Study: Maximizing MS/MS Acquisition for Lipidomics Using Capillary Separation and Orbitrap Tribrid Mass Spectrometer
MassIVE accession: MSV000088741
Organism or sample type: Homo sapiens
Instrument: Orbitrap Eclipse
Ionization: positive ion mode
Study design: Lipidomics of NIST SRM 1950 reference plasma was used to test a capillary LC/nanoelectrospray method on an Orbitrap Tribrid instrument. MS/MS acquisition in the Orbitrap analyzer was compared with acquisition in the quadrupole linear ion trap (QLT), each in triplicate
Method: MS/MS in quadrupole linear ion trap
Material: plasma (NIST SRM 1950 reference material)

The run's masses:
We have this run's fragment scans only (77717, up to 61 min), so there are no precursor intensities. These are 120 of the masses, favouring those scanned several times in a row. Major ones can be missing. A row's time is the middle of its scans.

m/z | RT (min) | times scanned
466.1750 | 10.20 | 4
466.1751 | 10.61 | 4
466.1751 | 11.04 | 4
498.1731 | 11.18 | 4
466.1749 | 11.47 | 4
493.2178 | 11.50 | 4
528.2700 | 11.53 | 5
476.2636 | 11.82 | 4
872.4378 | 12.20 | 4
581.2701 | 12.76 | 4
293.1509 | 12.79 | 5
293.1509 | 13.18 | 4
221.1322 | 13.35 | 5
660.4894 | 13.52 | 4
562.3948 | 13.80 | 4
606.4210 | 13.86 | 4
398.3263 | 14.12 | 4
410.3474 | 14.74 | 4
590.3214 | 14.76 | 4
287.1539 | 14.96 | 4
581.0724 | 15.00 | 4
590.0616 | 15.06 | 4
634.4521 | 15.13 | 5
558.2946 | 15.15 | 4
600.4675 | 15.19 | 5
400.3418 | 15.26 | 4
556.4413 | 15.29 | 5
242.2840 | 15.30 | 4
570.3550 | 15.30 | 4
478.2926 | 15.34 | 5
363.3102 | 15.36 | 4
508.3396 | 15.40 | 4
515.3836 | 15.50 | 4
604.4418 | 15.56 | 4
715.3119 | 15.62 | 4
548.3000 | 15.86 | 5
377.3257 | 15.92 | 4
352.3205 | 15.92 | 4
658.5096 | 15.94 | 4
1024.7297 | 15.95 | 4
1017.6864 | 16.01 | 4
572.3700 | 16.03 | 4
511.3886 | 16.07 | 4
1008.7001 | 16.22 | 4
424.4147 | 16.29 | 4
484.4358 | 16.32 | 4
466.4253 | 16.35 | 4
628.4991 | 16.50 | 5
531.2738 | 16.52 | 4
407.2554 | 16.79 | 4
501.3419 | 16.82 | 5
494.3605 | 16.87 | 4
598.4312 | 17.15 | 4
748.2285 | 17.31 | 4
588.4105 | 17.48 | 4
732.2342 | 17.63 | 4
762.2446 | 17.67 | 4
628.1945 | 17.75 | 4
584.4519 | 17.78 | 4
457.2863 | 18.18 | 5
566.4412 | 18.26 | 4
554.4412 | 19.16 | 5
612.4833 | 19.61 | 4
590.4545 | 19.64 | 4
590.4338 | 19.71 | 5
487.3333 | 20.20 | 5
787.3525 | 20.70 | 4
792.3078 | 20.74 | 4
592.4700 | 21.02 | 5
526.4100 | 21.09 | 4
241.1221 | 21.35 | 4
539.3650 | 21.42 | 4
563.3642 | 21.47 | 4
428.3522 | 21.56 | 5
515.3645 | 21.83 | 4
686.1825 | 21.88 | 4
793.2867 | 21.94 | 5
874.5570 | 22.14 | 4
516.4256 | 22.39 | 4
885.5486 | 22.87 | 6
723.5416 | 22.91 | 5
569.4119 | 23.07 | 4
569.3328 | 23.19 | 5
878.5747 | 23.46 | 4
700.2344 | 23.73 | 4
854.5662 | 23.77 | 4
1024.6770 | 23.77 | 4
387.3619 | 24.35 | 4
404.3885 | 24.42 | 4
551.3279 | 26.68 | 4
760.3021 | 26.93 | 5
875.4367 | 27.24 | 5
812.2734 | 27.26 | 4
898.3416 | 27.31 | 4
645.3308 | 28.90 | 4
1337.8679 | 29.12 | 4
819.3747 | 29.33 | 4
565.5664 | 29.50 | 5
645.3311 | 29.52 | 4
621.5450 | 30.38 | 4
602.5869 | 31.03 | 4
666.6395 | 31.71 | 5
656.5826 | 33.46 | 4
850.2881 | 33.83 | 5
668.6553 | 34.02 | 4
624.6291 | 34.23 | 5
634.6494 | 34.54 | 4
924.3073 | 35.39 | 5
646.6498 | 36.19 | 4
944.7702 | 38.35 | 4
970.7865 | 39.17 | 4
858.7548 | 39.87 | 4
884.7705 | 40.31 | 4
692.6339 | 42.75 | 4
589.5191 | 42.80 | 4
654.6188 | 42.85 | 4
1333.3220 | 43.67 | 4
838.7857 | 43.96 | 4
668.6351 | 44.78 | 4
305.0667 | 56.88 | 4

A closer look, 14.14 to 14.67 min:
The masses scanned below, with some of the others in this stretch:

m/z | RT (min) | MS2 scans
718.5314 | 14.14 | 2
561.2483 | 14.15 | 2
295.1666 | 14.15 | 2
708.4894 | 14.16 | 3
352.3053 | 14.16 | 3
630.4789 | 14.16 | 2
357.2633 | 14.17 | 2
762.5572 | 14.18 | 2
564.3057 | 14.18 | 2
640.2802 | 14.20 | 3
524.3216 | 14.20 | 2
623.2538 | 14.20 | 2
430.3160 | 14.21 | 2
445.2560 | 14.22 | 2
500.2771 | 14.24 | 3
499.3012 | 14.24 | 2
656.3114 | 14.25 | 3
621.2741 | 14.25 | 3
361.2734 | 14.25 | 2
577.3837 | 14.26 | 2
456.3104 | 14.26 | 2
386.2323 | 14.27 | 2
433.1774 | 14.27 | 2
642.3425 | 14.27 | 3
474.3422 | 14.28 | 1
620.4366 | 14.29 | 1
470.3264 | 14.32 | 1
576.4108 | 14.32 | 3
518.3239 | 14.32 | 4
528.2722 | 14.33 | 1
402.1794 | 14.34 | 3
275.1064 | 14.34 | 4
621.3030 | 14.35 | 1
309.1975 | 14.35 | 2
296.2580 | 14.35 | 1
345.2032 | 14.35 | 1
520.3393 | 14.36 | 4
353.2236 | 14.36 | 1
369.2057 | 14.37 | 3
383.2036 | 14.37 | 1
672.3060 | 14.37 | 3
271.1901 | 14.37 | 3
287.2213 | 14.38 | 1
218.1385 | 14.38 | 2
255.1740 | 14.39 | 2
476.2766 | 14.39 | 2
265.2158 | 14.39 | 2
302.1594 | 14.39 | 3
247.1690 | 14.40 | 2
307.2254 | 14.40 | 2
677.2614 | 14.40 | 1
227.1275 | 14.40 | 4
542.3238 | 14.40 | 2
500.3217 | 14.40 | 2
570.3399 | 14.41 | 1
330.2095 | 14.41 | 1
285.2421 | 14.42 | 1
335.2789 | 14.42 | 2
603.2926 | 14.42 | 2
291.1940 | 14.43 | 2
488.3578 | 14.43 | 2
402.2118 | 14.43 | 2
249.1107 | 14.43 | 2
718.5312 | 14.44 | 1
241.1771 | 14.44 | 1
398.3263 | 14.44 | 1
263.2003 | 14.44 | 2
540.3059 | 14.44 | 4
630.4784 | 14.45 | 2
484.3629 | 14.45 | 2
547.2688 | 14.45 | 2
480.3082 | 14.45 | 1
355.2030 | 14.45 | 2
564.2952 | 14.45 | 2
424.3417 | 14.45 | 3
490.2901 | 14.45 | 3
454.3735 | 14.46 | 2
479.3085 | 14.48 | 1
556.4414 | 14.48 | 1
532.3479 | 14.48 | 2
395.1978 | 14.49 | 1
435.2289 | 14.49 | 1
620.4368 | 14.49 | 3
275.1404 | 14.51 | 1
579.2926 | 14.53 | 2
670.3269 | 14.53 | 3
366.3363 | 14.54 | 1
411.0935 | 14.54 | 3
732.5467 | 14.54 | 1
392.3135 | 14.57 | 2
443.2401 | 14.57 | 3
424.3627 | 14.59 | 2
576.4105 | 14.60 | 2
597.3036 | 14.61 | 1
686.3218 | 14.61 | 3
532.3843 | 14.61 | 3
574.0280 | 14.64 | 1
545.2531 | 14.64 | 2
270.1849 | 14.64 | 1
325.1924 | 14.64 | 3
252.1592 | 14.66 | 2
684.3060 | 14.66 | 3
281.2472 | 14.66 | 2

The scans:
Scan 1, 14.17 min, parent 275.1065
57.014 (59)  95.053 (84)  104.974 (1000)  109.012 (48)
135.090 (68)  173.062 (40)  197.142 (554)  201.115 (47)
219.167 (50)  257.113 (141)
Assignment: Ion formula C19H15O2+; adduct and structure open. A better scan would help confirm this. Some main peaks are unassigned, so the spectrum may be mixed.

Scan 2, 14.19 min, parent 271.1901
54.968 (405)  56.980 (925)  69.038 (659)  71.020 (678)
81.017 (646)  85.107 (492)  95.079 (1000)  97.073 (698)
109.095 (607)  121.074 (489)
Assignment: Ion formula probably C15H27O4+. A better scan would help confirm this. Some main peaks are unassigned, so the spectrum may be mixed.

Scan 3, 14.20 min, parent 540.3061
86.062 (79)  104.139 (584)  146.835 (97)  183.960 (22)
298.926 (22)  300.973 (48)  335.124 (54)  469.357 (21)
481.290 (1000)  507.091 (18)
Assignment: Likely formula C26H48NO7P ([M+Na]+, ion C26H48NNaO7P+). Likely class: Glycerophospholipids. A better scan would help confirm this.
Peak formulas, by exact mass: m/z 335.124 C14H24O7P+

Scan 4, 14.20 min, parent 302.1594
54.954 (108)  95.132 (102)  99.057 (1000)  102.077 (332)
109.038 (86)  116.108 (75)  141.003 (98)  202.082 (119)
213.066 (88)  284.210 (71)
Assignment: Ion formula C14H24NO6+; adduct and structure open. A better scan would help confirm this.

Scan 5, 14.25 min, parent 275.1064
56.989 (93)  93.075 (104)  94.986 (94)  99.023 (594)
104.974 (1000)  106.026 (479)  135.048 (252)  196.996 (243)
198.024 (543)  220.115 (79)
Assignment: Ion formula C19H15O2+; adduct and structure open. A better scan would help confirm this. Some main peaks are unassigned, so the spectrum may be mixed.

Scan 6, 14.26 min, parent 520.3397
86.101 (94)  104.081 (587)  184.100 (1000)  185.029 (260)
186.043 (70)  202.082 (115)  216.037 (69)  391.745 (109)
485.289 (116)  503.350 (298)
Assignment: Ion formula probably C26H51NO7P+. A better scan would help confirm this. Some main peaks are unassigned, so the spectrum may be mixed.

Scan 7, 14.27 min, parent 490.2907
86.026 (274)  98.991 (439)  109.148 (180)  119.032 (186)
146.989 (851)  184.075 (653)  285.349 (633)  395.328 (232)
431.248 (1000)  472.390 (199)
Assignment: Ion formula probably C22H46NNaO7P+. A better scan would help confirm this.

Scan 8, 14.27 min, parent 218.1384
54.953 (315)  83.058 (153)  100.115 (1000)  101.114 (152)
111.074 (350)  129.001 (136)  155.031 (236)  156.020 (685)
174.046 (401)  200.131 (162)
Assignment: Ion formula probably C10H20NO4+. Some main peaks are unassigned, so the spectrum may be mixed.

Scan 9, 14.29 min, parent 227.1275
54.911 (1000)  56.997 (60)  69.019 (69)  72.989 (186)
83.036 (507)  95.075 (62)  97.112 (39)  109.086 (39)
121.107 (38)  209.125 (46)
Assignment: Ion formula C12H19O4+; adduct and structure open. A better scan would help confirm this. Some main peaks are unassigned, so the spectrum may be mixed.

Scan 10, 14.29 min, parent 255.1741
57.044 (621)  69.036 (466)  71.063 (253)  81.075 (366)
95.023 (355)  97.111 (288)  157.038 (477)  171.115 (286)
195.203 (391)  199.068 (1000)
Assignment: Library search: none. No confident formula.

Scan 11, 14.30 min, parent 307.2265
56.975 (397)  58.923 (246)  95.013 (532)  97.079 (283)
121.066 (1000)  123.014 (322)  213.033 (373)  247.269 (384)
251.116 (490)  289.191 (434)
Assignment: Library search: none. No confident formula.

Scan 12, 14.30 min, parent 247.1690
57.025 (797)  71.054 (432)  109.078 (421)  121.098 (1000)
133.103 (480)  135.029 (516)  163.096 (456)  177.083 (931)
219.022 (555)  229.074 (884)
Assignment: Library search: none. No confident formula.

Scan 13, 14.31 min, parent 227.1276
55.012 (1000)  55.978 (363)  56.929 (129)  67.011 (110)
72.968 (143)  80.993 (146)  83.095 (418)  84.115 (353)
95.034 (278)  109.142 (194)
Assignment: Ion formula C12H19O4+; adduct and structure open. A better scan would help confirm this. Some main peaks are unassigned, so the spectrum may be mixed.

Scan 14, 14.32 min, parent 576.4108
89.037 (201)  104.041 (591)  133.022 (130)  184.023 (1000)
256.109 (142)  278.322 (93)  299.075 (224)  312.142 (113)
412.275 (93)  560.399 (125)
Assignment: Ion formula C30H58NO9+; adduct and structure open. A better scan would help confirm this.

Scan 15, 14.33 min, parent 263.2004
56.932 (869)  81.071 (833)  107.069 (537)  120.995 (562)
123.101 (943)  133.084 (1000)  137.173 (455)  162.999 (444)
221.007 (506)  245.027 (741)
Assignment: Ion formula probably C17H27O2+. Some main peaks are unassigned, so the spectrum may be mixed.

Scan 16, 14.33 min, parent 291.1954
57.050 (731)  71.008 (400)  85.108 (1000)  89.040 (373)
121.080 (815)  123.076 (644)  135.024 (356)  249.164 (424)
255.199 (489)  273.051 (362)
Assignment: Ion formula probably C18H27O3+. Some main peaks are unassigned, so the spectrum may be mixed.

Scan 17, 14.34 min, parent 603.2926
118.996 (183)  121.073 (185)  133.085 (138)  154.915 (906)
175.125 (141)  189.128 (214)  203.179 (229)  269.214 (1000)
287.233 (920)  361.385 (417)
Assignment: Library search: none. No confident formula.

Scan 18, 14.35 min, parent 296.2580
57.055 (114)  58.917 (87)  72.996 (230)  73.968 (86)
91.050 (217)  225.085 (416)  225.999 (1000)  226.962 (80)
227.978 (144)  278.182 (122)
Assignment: Ion formula probably C18H34NO2+. Some main peaks are unassigned, so the spectrum may be mixed.

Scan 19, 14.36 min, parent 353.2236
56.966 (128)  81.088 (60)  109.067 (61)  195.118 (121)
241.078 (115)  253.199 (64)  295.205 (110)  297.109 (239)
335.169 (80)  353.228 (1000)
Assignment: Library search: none. No confident formula.

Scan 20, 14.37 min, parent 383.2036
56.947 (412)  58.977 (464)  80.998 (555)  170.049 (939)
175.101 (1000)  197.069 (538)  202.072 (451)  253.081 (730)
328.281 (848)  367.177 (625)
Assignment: Ion formula C18H32NaO7+; adduct and structure open. Another ion of the same compound would help confirm this. Some main peaks are unassigned, so the spectrum may be mixed.

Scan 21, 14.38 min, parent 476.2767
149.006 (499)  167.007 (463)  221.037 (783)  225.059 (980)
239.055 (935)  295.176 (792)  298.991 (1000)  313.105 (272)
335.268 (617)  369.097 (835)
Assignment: Reads as siloxane background ion. A better scan would help confirm this.

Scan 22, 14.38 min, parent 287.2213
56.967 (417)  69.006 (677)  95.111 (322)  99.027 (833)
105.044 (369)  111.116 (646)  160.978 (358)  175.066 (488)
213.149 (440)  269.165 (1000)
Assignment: Ion formula probably C16H31O4+. Some main peaks are unassigned, so the spectrum may be mixed.

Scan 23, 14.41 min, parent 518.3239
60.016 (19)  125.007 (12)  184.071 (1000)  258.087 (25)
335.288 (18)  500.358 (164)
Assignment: Ion formula C26H49NO7P+; adduct and structure open. Another ion of the same compound would help confirm this.

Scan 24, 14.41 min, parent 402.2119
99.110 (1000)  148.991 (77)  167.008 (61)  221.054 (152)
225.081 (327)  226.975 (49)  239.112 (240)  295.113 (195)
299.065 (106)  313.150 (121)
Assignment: Ion formula probably C19H32NO8+. A better scan would help confirm this. Some main peaks are unassigned, so the spectrum may be mixed.

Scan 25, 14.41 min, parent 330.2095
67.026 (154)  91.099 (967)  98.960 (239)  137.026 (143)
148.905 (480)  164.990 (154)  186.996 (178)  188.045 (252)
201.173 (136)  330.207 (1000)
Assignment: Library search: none. No confident formula.

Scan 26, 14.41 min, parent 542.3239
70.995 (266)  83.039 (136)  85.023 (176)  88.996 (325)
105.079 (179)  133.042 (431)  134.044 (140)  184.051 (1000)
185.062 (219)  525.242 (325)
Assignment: Ion formula C28H49NO7P+; adduct and structure open. A better scan would help confirm this.

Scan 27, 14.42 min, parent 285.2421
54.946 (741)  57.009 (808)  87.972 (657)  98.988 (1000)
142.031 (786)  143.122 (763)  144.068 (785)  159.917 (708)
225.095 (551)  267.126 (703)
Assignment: The ion at 143.122 would be the monomer if this is a proton-bound dimer. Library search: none. No confident formula.

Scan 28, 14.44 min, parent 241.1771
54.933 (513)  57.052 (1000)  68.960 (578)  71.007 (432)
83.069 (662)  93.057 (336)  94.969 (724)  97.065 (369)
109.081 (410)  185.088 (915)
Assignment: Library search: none. No confident formula.

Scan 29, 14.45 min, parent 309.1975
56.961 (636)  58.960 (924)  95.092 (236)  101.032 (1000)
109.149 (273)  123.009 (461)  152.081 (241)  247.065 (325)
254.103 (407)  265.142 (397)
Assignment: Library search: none. No confident formula.

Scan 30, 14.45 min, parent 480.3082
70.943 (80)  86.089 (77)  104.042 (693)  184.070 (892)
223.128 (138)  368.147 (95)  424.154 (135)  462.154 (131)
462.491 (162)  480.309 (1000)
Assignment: Ion formula probably C23H47NO7P+.

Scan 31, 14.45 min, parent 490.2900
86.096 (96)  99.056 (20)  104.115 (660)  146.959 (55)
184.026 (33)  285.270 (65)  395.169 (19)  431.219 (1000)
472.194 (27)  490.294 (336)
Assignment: Ion formula probably C22H46NNaO7P+.

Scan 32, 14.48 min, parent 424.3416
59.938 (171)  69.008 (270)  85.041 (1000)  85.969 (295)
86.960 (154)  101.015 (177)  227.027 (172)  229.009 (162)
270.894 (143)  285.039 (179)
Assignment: Ion formula probably C25H46NO4+. A better scan would help confirm this. Some main peaks are unassigned, so the spectrum may be mixed.

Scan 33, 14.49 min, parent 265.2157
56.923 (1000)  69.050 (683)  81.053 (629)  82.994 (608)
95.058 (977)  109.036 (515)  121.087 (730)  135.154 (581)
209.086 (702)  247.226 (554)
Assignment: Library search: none. No confident formula.

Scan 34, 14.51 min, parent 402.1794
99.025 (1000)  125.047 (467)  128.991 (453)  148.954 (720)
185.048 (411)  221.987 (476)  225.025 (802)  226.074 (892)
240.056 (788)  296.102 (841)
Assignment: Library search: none. No confident formula.

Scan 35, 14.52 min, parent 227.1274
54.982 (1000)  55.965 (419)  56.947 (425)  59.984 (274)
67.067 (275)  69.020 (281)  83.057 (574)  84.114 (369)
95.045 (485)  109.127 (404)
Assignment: Ion formula probably C12H19O4+. A better scan would help confirm this. Some main peaks are unassigned, so the spectrum may be mixed.

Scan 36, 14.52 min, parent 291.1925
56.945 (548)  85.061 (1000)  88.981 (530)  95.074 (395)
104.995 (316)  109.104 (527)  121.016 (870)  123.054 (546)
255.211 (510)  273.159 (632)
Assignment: Ion formula probably C16H28NaO3+. Another ion of the same compound would help confirm this. Some main peaks are unassigned, so the spectrum may be mixed.

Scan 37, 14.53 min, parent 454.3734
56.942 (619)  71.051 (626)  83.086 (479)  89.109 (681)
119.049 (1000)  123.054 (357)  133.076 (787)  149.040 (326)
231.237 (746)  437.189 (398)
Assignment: Ion formula probably C23H52NO7+. A better scan would help confirm this. Some main peaks are unassigned, so the spectrum may be mixed.

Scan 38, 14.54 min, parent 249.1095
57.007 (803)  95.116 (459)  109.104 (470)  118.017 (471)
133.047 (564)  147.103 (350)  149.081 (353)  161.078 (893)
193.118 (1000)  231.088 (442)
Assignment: Ion formula probably C12H18NaO4+. Another ion of the same compound would help confirm this.

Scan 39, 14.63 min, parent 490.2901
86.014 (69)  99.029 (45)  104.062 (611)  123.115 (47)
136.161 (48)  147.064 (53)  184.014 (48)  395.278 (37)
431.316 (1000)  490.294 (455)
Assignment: Ion formula C22H46NNaO7P+; adduct and structure open. A better scan would help confirm this.

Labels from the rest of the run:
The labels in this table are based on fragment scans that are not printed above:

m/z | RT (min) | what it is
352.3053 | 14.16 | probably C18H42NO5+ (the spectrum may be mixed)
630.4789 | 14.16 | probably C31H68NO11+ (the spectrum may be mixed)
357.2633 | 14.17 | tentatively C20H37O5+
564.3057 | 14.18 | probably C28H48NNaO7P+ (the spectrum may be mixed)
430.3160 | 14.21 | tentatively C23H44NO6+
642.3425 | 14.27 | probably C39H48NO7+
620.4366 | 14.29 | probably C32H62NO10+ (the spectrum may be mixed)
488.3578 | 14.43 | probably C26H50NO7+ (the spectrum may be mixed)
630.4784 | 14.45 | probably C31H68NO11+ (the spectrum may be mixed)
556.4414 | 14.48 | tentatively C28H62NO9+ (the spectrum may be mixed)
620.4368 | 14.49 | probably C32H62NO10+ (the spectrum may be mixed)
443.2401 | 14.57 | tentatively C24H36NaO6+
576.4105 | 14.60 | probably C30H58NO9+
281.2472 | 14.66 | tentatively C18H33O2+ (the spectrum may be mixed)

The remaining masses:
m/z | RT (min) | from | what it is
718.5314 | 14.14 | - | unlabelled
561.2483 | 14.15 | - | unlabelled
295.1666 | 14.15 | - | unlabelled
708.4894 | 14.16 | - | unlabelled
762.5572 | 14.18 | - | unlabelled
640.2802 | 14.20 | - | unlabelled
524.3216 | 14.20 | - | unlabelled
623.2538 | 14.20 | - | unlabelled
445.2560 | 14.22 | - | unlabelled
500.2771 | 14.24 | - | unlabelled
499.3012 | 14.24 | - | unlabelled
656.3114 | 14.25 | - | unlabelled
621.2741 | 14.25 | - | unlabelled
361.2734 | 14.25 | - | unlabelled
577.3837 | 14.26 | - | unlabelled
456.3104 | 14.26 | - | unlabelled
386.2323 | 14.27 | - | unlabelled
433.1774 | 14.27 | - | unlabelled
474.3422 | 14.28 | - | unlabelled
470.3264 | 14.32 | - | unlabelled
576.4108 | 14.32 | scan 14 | probably C30H58NO9+
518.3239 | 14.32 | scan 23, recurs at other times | probably C26H49NO7P+ (perhaps background, or a peak's tail)
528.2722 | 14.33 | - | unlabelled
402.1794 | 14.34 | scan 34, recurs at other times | unlabelled (perhaps background, or a peak's tail)
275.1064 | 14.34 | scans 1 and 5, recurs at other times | probably C19H15O2+ (the spectrum may be mixed) (perhaps background, or a peak's tail)
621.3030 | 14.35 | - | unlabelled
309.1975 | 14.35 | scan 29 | unlabelled
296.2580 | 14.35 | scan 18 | tentatively C18H34NO2+ (the spectrum may be mixed)
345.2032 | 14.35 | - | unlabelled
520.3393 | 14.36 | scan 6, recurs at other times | tentatively C26H51NO7P+ (the spectrum may be mixed) (perhaps background, or a peak's tail)
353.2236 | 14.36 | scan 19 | unlabelled
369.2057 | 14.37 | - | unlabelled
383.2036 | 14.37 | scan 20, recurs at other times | probably C18H32NaO7+ (the spectrum may be mixed) (perhaps background, or a peak's tail)
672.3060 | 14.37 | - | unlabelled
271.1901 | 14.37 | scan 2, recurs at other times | tentatively C15H27O4+ (the spectrum may be mixed) (perhaps background, or a peak's tail)
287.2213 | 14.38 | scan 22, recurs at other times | tentatively C16H31O4+ (the spectrum may be mixed) (perhaps background, or a peak's tail)
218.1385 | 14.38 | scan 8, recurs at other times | tentatively C10H20NO4+ (the spectrum may be mixed) (perhaps background, or a peak's tail)
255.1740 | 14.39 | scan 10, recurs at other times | unlabelled (perhaps background, or a peak's tail)
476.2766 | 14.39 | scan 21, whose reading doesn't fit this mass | unlabelled
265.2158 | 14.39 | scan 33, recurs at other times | unlabelled (perhaps background, or a peak's tail)
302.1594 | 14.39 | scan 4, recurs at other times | probably C14H24NO6+ (perhaps background, or a peak's tail)
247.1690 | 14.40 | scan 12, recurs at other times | unlabelled (perhaps background, or a peak's tail)
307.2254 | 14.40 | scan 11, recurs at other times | unlabelled (perhaps background, or a peak's tail)
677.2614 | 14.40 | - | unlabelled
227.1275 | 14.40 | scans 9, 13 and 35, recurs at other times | probably C12H19O4+ (the spectrum may be mixed) (perhaps background, or a peak's tail)
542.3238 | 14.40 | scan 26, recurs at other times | probably C28H49NO7P+ (perhaps background, or a peak's tail)
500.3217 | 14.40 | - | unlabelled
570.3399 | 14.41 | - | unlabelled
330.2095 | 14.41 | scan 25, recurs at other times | unlabelled (perhaps background, or a peak's tail)
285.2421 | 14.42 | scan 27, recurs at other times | unlabelled (perhaps background, or a peak's tail)
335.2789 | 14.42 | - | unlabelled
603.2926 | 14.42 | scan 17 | unlabelled
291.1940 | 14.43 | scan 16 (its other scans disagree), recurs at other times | tentatively C18H27O3+ (the spectrum may be mixed) (perhaps background, or a peak's tail)
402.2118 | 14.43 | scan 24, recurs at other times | tentatively C19H32NO8+ (the spectrum may be mixed) (perhaps background, or a peak's tail)
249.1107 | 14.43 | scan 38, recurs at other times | tentatively C12H18NaO4+ (perhaps background, or a peak's tail)
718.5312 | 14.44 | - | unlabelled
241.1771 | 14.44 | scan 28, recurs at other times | unlabelled (perhaps background, or a peak's tail)
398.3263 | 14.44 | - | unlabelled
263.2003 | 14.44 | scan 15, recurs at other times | tentatively C17H27O2+ (the spectrum may be mixed) (perhaps background, or a peak's tail)
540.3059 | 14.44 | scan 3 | probably C26H48NO7P [M+Na]+
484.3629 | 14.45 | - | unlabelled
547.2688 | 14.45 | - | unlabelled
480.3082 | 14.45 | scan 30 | tentatively C23H47NO7P+
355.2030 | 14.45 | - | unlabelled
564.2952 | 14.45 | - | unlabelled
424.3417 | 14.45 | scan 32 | tentatively C25H46NO4+ (the spectrum may be mixed)
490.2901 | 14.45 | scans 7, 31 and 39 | tentatively C22H46NNaO7P+
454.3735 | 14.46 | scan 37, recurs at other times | tentatively C23H52NO7+ (the spectrum may be mixed) (perhaps background, or a peak's tail)
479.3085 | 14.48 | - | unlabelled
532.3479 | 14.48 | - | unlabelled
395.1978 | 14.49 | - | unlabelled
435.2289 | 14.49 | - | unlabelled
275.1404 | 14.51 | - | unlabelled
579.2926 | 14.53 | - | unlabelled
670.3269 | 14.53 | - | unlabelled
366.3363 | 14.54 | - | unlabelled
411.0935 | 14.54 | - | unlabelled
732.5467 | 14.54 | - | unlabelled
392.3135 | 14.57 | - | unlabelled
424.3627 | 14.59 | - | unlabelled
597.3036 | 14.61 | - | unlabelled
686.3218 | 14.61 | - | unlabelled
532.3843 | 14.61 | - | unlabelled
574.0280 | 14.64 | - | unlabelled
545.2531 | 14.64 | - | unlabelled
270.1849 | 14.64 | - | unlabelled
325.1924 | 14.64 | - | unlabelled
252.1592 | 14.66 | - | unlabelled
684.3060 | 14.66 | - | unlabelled